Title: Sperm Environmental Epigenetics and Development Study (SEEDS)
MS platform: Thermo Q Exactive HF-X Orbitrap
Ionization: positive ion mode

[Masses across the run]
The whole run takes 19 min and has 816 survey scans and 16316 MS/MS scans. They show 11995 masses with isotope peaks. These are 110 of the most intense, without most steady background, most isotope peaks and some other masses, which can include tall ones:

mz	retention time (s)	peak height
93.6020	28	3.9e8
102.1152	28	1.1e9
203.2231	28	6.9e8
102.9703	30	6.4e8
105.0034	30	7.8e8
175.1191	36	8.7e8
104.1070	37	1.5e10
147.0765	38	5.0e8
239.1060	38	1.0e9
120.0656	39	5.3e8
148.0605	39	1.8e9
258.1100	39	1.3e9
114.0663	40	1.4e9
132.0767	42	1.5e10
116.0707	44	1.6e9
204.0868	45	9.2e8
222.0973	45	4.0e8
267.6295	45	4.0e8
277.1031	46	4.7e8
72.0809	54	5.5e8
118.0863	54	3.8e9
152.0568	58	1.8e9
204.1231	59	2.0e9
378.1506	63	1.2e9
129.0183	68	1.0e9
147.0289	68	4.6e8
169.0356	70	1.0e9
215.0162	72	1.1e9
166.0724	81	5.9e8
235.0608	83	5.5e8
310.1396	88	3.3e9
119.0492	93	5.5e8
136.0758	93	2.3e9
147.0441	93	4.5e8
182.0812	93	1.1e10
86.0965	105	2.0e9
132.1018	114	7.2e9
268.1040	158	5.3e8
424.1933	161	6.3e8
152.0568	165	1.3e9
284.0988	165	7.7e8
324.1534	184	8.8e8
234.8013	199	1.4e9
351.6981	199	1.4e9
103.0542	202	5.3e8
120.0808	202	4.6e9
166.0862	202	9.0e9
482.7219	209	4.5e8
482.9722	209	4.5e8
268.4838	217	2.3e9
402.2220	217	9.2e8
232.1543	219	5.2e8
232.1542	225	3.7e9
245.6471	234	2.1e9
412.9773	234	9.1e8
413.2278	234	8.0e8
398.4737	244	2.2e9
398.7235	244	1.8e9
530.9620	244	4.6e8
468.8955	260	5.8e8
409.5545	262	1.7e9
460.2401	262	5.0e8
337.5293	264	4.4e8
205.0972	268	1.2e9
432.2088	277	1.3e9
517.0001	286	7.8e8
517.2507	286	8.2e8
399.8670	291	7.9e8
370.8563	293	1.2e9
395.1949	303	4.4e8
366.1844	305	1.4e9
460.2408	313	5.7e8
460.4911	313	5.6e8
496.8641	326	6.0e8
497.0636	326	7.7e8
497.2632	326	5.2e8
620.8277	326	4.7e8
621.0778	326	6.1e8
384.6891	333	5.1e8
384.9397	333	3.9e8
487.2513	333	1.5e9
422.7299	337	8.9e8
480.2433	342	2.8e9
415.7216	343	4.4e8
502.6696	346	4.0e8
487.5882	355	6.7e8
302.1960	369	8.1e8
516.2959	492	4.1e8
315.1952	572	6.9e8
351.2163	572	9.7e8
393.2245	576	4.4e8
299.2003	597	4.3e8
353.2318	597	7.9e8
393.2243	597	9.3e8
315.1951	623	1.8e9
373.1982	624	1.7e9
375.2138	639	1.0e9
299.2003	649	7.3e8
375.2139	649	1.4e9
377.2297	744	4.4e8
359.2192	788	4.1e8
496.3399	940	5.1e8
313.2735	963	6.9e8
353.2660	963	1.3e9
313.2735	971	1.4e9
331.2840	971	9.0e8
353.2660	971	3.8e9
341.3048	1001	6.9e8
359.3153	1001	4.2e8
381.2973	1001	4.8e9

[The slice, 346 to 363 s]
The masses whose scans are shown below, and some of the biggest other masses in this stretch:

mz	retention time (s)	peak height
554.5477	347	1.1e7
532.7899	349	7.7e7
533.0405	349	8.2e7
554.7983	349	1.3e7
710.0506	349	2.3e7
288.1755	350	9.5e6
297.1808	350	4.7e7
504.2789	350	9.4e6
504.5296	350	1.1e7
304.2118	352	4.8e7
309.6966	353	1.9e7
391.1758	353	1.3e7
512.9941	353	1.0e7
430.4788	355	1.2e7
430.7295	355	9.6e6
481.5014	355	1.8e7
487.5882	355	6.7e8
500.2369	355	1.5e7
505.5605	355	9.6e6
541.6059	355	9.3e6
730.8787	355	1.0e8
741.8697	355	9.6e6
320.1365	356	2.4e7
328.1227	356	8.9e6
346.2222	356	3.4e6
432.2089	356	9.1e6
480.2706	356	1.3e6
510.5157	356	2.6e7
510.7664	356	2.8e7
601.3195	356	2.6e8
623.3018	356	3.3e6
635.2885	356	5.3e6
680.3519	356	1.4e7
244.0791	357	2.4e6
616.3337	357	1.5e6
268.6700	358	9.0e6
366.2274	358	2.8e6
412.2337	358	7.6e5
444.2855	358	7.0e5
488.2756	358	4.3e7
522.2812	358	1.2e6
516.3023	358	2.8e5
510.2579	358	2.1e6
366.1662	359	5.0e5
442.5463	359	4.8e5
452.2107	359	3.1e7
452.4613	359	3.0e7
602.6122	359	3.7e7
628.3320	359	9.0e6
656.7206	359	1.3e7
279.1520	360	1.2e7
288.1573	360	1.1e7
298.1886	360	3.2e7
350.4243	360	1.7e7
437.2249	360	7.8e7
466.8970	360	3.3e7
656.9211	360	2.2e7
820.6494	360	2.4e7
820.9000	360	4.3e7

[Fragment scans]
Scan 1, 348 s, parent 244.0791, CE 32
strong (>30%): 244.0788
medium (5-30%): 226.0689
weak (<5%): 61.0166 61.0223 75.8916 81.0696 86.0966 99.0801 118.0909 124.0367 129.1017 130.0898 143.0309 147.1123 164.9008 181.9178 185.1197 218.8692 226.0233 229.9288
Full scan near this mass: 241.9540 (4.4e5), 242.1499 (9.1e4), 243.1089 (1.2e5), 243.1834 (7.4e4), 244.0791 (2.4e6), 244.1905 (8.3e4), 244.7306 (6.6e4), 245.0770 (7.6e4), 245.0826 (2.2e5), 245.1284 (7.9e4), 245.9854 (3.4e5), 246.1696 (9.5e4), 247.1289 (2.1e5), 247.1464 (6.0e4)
C8H15NNaO6+; most likely C8H15NO6 as [M+Na]+. No structure assigned.
Fragment ions: m/z 81.0696 C6H9+ | m/z 86.0966 C5H12N+ | m/z 99.0801 C6H11O+ | m/z 124.0367 C4H7NNaO2+ | m/z 143.0309 C4H8NaO4+ | m/z 226.0689 C8H13NNaO5+ (loss of H2O) | m/z 244.0788 precursor

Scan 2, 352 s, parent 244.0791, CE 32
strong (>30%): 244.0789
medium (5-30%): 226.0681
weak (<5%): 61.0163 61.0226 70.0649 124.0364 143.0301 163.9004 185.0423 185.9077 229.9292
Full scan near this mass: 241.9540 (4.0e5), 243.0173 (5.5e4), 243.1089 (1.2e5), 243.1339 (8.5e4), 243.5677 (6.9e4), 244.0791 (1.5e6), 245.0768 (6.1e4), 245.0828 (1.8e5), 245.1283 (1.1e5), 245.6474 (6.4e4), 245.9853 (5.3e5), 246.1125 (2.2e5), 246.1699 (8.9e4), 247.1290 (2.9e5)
[M+Na]+ of C8H15NO6; best candidate, uncertain: N-Acetyl-D-Mannosamine, CC(=O)NC(C=O)C(O)C(O)C(O)CO.
Candidates for C8H15NO6 [M+Na]+, with the chance of each: N-Acetyl-D-Mannosamine, CC(=O)NC(C=O)C(O)C(O)C(O)CO: 0.66 | N-acetylglucosamine, CC(=O)NC1C(O)OC(CO)C(O)C1O: 0.07 | something else: 0.27
Fragment ions: m/z 70.0649 C4H8N+ | m/z 124.0364 C4H7NNaO2+ | m/z 185.0423 C6H10NaO5+ (loss of C2H5NO) | m/z 226.0681 C8H13NNaO5+ (loss of H2O) | m/z 244.0789 precursor

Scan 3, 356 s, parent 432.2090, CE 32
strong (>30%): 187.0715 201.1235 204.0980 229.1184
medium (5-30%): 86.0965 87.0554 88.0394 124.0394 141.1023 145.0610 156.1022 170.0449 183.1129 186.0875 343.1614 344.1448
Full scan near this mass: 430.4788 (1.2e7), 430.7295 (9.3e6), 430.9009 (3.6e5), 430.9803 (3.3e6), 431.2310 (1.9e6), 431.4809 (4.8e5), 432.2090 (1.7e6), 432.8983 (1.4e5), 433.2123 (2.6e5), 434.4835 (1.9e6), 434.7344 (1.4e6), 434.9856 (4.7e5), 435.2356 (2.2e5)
C17H30N5O8+; most likely C17H29N5O8 as [M+H]+. No structure assigned. Class: Polypeptides.
Fragment ions: m/z 86.0965 C5H12N+ | m/z 87.0554 C3H7N2O+ | m/z 88.0394 C3H6NO2+ | m/z 124.0394 C6H6NO2+ | m/z 141.1023 C7H13N2O+ | m/z 145.0610 C5H9N2O3+ | m/z 156.1022 C8H14NO2+ | m/z 170.0449 C7H8NO4+ | m/z 183.1129 C9H15N2O2+ | m/z 186.0875 C7H12N3O3+ | m/z 187.0715 C7H11N2O4+ | m/z 201.1235 C9H17N2O3+ | m/z 204.0980 C7H14N3O4+ | m/z 229.1184 C10H17N2O4+ | m/z 343.1614 C14H23N4O6+ (loss of C3H7NO2) | m/z 344.1448 C14H22N3O7+ (loss of C3H8N2O)

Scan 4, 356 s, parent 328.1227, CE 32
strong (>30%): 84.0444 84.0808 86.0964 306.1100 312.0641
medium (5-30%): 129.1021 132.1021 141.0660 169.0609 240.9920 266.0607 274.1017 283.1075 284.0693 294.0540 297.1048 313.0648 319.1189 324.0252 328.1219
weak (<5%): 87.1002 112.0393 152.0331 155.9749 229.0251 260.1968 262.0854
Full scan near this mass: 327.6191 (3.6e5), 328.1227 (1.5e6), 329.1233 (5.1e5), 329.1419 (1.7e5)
Fragments with one fitting formula: 169.0609 C7H9N2O3+, 141.0660 C6H9N2O2+, 132.1021 C6H14NO2+, 86.0964 C5H12N+, 84.0808 C5H10N+, 84.0444 C4H6NO+.

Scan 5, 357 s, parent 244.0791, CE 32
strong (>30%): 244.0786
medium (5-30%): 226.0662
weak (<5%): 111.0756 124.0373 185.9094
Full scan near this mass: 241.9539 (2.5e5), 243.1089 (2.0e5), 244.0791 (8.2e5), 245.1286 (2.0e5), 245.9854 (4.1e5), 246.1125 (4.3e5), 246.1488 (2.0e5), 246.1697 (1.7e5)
Ion formula C8H15NNaO6+; adduct and structure open. This scan alone may not settle the call.

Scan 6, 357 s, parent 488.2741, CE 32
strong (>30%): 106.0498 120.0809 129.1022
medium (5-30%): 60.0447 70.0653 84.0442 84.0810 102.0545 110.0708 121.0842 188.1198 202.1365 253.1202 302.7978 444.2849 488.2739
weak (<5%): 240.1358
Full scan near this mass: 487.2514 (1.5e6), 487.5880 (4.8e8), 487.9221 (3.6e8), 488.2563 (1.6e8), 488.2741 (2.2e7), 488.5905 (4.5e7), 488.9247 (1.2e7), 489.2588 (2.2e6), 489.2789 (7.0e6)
Fragments with one fitting formula: 129.1022 C6H13N2O+, 120.0809 C8H10N+, 110.0708 C5H8N3+, 106.0498 C3H8NO3+, 102.0545 C4H8NO2+, 84.0810 C5H10N+, 84.0442 C4H6NO+, 70.0653 C4H8N+, 60.0447 C2H6NO+. The spectrum may be mixed.

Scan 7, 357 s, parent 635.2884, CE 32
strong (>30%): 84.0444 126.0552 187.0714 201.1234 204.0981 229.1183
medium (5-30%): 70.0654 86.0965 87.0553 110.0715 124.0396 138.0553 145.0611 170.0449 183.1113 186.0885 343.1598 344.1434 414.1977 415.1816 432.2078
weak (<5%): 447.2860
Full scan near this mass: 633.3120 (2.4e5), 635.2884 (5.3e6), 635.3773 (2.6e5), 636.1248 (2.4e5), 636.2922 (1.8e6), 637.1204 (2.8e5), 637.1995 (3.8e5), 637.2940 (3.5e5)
Neutral losses: C8H13NO5 to 432.2078. Fragments with one fitting formula: 170.0449 C7H8NO4+, 145.0611 C5H9N2O3+, 138.0553 C7H8NO2+, 126.0552 C6H8NO2+, 124.0396 C6H6NO2+, 110.0715 C5H8N3+, 87.0553 C3H7N2O+, 86.0965 C5H12N+, 84.0444 C4H6NO+, 70.0654 C4H8N+.

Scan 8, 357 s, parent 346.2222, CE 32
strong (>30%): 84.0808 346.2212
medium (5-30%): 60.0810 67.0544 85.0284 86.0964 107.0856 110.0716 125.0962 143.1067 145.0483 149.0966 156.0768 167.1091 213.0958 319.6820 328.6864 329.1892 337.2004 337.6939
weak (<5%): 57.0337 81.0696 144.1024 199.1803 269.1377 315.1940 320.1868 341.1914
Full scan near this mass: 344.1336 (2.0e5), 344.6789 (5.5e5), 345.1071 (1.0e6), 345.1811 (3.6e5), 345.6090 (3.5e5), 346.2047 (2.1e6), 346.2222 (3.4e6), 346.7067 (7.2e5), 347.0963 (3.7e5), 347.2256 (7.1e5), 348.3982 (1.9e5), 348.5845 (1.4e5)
[M+H]+ of CAR 10:1;O2, C17H31NO6 (rule-based lipid annotation).
Fragment ions: m/z 57.0337 C3H5O+ | m/z 60.0810 C3H10N+ | m/z 67.0544 C5H7+ | m/z 81.0696 C6H9+ | m/z 84.0808 C5H10N+ | m/z 85.0284 C4H5O2+ | m/z 86.0964 C5H12N+ | m/z 107.0856 C8H11+ | m/z 125.0962 C8H13O+ | m/z 143.1067 C8H15O2+ | m/z 144.1024 C7H14NO2+ | m/z 149.0966 C10H13O+ | m/z 269.1377 C14H21O5+ | m/z 346.2212 precursor

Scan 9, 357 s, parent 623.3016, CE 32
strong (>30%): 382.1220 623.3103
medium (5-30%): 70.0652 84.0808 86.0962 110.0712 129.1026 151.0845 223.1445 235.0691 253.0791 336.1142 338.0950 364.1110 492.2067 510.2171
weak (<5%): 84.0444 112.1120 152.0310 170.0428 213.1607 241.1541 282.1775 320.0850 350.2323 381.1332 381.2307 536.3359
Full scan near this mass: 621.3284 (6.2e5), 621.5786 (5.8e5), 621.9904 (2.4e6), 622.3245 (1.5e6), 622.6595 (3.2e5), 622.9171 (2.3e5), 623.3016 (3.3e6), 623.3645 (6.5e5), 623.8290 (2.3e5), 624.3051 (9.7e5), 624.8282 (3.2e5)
Fragments with one fitting formula: 129.1026 C6H13N2O+, 112.1120 C7H14N+, 110.0712 C5H8N3+, 86.0962 C5H12N+, 84.0808 C5H10N+, 84.0444 C4H6NO+, 70.0652 C4H8N+. Candidate ion formulas, none certain: C26H44N6NaO10+, score 0.09.

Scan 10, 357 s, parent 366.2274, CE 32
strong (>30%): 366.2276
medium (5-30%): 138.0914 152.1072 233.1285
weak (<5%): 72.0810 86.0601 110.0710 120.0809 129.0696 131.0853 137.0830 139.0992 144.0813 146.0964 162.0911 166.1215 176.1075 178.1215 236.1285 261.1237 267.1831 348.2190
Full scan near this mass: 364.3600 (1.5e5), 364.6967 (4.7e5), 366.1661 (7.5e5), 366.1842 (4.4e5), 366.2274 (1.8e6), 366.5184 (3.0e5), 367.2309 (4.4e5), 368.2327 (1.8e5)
Fragments with one fitting formula: 152.1072 C9H14NO+, 146.0964 C10H12N+, 138.0914 C8H12NO+, 131.0853 C10H11+, 120.0809 C8H10N+, 110.0710 C5H8N3+, 86.0601 C4H8NO+, 72.0810 C4H10N+.

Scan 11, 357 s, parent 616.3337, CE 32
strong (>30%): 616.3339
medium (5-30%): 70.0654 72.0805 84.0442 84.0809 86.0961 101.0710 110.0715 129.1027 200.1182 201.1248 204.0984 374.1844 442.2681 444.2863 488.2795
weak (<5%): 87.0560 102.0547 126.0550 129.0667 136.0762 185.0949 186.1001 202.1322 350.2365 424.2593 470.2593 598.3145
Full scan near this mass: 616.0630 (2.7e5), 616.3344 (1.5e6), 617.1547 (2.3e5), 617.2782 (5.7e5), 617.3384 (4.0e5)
Fragments with one fitting formula: 136.0762 C8H10NO+, 129.1027 C6H13N2O+, 126.0550 C6H8NO2+, 110.0715 C5H8N3+, 102.0547 C4H8NO2+, 101.0710 C4H9N2O+, 86.0961 C5H12N+, 84.0809 C5H10N+, 84.0442 C4H6NO+, 72.0805 C4H10N+, 70.0654 C4H8N+.

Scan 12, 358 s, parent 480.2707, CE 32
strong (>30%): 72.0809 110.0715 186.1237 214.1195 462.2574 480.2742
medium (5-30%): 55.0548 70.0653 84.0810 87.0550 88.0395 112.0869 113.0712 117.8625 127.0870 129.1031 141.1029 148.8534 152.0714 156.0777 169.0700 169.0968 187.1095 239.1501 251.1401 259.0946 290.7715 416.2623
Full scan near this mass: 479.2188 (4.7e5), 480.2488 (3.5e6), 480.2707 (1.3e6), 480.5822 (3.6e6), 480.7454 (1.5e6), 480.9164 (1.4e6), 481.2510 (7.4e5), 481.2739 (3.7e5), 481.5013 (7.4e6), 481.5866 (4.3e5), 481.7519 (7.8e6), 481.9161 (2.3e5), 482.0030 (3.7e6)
Fragments with one fitting formula: 141.1029 C7H13N2O+, 127.0870 C6H11N2O+, 113.0712 C5H9N2O+, 112.0869 C5H10N3+, 110.0715 C5H8N3+, 88.0395 C3H6NO2+, 87.0550 C3H7N2O+, 84.0810 C5H10N+, 72.0809 C4H10N+, 70.0653 C4H8N+, 55.0548 C4H7+. The spectrum may be mixed.

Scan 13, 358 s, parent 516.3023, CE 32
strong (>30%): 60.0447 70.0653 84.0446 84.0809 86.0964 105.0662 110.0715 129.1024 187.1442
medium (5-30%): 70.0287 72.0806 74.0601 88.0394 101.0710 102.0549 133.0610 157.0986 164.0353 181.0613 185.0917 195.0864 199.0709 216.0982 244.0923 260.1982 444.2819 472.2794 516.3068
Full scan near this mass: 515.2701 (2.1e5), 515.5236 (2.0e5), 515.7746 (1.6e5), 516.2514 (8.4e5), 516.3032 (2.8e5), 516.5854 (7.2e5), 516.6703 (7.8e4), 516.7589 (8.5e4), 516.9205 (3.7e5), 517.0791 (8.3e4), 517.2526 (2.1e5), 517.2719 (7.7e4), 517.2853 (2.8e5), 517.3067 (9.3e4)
Fragments with one fitting formula: 129.1024 C6H13N2O+, 110.0715 C5H8N3+, 105.0662 C3H9N2O2+, 102.0549 C4H8NO2+, 101.0710 C4H9N2O+, 88.0394 C3H6NO2+, 86.0964 C5H12N+, 84.0809 C5H10N+, 84.0446 C4H6NO+, 74.0601 C3H8NO+, 72.0806 C4H10N+, 70.0653 C4H8N+, 70.0287 C3H4NO+, 60.0447 C2H6NO+. Candidate ion formulas, none certain: C23H42N5O8+, score 0.32. The spectrum may be mixed.

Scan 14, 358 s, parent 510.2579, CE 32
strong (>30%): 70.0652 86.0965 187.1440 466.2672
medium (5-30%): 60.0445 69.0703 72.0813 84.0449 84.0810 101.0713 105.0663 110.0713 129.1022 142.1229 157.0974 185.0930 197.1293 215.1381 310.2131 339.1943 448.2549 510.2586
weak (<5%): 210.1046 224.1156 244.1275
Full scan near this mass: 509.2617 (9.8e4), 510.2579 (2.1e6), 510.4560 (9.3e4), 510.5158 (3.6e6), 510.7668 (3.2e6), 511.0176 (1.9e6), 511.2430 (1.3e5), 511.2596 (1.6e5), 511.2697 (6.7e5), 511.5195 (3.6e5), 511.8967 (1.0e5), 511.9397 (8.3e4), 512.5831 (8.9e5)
Neutral losses: CO2 to 466.2672. Fragments with one fitting formula: 157.0974 C7H13N2O2+, 142.1229 C8H16NO+, 129.1022 C6H13N2O+, 110.0713 C5H8N3+, 105.0663 C3H9N2O2+, 101.0713 C4H9N2O+, 86.0965 C5H12N+, 84.0810 C5H10N+, 84.0449 C4H6NO+, 72.0813 C4H10N+, 70.0652 C4H8N+, 69.0703 C5H9+, 60.0445 C2H6NO+. Candidate ion formulas, none certain: C26H37N3NaO6+, score 0.11. The spectrum may be mixed.

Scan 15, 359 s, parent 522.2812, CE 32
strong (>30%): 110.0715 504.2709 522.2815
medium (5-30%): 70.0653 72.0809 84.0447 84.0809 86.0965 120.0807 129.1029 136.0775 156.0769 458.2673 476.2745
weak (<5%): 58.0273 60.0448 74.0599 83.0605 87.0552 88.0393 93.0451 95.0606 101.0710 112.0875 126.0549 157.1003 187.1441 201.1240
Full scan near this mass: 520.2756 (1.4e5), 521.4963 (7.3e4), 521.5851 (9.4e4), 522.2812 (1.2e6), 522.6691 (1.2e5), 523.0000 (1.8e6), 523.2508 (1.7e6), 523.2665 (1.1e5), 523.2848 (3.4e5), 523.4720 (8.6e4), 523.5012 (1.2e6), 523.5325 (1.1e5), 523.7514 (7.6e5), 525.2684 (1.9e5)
C26H40N3O8+; most likely C26H39N3O8 as [M+H]+. No structure assigned. The spectrum may be mixed.
Fragment ions: m/z 60.0448 C2H6NO+ | m/z 70.0653 C4H8N+ | m/z 72.0809 C4H10N+ | m/z 74.0599 C3H8NO+ | m/z 83.0605 C4H7N2+ | m/z 84.0447 C4H6NO+ | m/z 84.0809 C5H10N+ | m/z 86.0965 C5H12N+ | m/z 87.0552 C3H7N2O+ | m/z 88.0393 C3H6NO2+ | m/z 93.0451 C5H5N2+ | m/z 95.0606 C5H7N2+ | m/z 101.0710 C4H9N2O+ | m/z 110.0715 C5H8N3+ | m/z 112.0875 C5H10N3+ | m/z 120.0807 C8H10N+ | m/z 126.0549 C6H8NO2+ | m/z 129.1029 C6H13N2O+ | m/z 156.0769 C6H10N3O2+ | m/z 157.1003 C12H13+ | m/z 187.1441 C9H19N2O2+ | m/z 201.1240 C9H17N2O3+ | m/z 476.2745 C25H38N3O6+ (loss of CH2O2) | m/z 504.2709 C26H38N3O7+ (loss of H2O) | m/z 522.2815 precursor

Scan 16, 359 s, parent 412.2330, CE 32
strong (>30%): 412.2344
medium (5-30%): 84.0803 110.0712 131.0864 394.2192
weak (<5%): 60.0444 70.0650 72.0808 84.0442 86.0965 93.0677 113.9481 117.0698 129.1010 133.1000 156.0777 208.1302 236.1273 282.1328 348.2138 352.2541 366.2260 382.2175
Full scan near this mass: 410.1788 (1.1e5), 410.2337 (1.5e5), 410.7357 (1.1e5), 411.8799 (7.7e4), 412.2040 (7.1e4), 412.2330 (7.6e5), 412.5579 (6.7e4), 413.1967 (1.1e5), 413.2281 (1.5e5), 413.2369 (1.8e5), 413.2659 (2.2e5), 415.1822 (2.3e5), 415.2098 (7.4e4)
Ion formula probably C21H34NO7+.

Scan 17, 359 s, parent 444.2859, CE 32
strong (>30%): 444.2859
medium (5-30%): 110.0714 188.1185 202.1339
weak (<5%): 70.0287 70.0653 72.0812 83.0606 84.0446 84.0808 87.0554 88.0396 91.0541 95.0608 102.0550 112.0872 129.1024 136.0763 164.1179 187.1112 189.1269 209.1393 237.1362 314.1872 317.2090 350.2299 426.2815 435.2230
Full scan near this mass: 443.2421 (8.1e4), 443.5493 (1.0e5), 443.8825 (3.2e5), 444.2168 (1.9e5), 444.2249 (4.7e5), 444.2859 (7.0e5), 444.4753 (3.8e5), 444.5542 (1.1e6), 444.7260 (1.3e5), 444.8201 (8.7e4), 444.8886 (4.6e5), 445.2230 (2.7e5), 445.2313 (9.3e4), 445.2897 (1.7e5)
Ion formula probably C25H38N3O4+. The spectrum may be mixed.
Fragment ions: m/z 70.0287 C3H4NO+ | m/z 70.0653 C4H8N+ | m/z 72.0812 C4H10N+ | m/z 83.0606 C4H7N2+ | m/z 84.0446 C4H6NO+ | m/z 84.0808 C5H10N+ | m/z 87.0554 C3H7N2O+ | m/z 88.0396 C3H6NO2+ | m/z 91.0541 C7H7+ | m/z 95.0608 C5H7N2+ | m/z 102.0550 C4H8NO2+ | m/z 110.0714 C5H8N3+ | m/z 112.0872 C5H10N3+ | m/z 129.1024 C6H13N2O+ | m/z 136.0763 C8H10NO+ | m/z 164.1179 C9H14N3+ | m/z 187.1112 C13H15O+ | m/z 188.1185 C11H14N3+ | m/z 189.1269 C13H17O+ | m/z 202.1339 C12H16N3+ | m/z 314.1872 C18H24N3O2+ | m/z 444.2859 precursor

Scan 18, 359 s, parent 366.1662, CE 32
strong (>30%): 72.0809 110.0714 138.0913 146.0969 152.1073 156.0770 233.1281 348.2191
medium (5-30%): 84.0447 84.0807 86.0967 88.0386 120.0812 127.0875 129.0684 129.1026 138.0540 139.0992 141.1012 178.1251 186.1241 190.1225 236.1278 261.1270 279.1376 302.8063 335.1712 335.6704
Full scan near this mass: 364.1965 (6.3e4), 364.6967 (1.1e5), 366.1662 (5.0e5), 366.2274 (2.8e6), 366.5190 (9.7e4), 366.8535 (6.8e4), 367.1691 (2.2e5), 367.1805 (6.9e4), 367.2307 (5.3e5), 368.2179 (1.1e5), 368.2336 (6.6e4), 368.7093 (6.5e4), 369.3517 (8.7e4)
Fragments with one fitting formula: 156.0770 C6H10N3O2+, 152.1073 C9H14NO+, 146.0969 C10H12N+, 138.0913 C8H12NO+, 129.1026 C6H13N2O+, 120.0812 C8H10N+, 110.0714 C5H8N3+, 86.0967 C5H12N+, 84.0807 C5H10N+, 84.0447 C4H6NO+, 72.0809 C4H10N+. The spectrum may be mixed.

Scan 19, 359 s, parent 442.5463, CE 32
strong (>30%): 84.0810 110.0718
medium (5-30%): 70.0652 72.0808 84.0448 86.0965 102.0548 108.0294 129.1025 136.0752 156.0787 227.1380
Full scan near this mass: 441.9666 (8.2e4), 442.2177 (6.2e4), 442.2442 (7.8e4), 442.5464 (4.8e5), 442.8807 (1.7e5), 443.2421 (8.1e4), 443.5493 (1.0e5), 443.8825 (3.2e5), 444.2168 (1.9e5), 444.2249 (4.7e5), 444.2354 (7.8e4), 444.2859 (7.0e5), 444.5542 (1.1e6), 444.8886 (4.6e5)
Fragments with one fitting formula: 129.1025 C6H13N2O+, 110.0718 C5H8N3+, 102.0548 C4H8NO2+, 86.0965 C5H12N+, 84.0810 C5H10N+, 84.0448 C4H6NO+, 72.0808 C4H10N+, 70.0652 C4H8N+.

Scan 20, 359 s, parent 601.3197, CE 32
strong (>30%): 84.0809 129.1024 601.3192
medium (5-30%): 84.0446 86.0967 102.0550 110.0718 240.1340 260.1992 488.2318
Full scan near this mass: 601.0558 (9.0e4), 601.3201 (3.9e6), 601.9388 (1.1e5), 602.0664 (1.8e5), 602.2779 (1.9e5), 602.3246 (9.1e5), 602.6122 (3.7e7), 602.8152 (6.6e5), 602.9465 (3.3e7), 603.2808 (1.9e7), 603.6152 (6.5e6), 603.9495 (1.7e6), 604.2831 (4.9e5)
C26H45N6O10+; most likely C26H44N6O10 as [M+H]+. No structure assigned. Class: Polypeptides.
Fragment ions: m/z 84.0446 C4H6NO+ | m/z 84.0809 C5H10N+ | m/z 86.0967 C5H12N+ | m/z 102.0550 C4H8NO2+ | m/z 110.0718 C5H8N3+ | m/z 129.1024 C6H13N2O+ | m/z 240.1340 C11H18N3O3+ | m/z 601.3192 precursor

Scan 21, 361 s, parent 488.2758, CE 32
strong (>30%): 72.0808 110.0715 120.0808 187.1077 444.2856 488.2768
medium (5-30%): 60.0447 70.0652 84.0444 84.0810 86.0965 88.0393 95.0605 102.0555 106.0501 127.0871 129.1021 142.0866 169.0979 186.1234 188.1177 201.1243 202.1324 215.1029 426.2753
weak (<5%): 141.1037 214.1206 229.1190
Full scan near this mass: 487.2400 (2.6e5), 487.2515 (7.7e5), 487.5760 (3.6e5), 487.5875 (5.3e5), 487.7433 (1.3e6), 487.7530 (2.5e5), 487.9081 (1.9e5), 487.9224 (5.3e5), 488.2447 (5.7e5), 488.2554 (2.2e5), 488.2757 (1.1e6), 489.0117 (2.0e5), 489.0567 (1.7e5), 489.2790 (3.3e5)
Neutral losses: CO2 to 444.2856. Candidate ion formulas, none certain: C26H38N3O6+, score 0.62. If right, neutral C26H37N3O6, [M+H]+. If C26H38N3O6+: fragment formulas: 444.2856 C25H38N3O4+, 426.2753 C25H36N3O3+, 229.1190 C10H17N2O4+, 215.1029 C9H15N2O4+, 201.1243 C9H17N2O3+, 188.1177 C11H14N3+, 187.1077 C8H15N2O3+, 186.1234 C8H16N3O2+, 169.0979 C8H13N2O2+, 142.0866 C7H12NO2+, 129.1021 C6H13N2O+, 127.0871 C6H11N2O+, 120.0808 C8H10N+, 110.0715 C5H8N3+, 106.0501 C3H8NO3+, 102.0555 C4H8NO2+, 95.0605 C5H7N2+, 88.0393 C3H6NO2+, 86.0965 C5H12N+, 84.0810 C5H10N+, 84.0444 C4H6NO+, 72.0808 C4H10N+, 70.0652 C4H8N+, 60.0447 C2H6NO+. The spectrum may be mixed.

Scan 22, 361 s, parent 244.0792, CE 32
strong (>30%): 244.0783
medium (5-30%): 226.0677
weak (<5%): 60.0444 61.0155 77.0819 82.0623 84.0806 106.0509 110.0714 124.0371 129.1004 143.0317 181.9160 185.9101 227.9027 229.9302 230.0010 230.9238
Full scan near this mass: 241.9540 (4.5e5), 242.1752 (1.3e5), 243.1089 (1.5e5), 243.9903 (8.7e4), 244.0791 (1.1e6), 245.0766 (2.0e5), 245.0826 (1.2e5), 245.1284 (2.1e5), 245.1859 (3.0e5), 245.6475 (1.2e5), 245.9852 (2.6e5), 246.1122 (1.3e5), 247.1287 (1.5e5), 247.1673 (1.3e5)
C8H15NNaO6+; most likely C8H15NO6 as [M+Na]+. No structure assigned.

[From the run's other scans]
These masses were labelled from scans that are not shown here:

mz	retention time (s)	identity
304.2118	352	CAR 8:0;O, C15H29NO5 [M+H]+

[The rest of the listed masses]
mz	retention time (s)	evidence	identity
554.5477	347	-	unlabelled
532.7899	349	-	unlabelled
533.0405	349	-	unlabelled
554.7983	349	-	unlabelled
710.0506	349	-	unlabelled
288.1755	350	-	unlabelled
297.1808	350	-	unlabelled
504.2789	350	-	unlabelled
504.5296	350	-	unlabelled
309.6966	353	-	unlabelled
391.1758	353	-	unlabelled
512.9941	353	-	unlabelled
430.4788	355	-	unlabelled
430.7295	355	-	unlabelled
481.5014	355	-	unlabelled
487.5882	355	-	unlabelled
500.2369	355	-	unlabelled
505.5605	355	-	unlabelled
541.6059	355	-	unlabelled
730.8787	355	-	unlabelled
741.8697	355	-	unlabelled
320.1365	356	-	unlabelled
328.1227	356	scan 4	unlabelled
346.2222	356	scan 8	CAR 10:1;O2, C17H31NO6 [M+H]+
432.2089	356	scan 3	probably C17H29N5O8 [M+H]+
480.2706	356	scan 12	unlabelled
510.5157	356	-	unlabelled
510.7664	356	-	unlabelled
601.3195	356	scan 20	probably C26H44N6O10 [M+H]+
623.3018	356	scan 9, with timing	probably [M+Na]+ of the molecule that gives 601.3195 (C26H44N6O10)
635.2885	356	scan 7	unlabelled
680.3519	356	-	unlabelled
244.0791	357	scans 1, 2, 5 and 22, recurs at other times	tentatively N-Acetyl-D-Mannosamine, C8H15NO6 [M+Na]+ (perhaps background, or a peak's tail)
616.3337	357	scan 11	unlabelled
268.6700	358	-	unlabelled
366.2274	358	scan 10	unlabelled
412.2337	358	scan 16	tentatively C21H34NO7+
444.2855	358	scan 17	tentatively C25H38N3O4+ (the spectrum may be mixed)
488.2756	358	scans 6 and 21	unlabelled
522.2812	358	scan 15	probably C26H39N3O8 [M+H]+ (the spectrum may be mixed)
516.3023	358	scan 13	unlabelled
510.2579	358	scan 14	unlabelled
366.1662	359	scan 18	unlabelled
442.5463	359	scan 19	unlabelled
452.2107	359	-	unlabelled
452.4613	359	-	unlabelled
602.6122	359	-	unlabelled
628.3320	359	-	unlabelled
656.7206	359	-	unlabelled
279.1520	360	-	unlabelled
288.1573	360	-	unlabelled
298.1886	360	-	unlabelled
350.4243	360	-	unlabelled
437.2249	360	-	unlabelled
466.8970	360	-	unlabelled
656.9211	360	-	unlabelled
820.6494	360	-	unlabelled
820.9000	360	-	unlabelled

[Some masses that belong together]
- At 356 s, 2 masses probably come from one molecule, C26H44N6O10: 601.3195 [M+H]+ and 623.3018 [M+Na]+.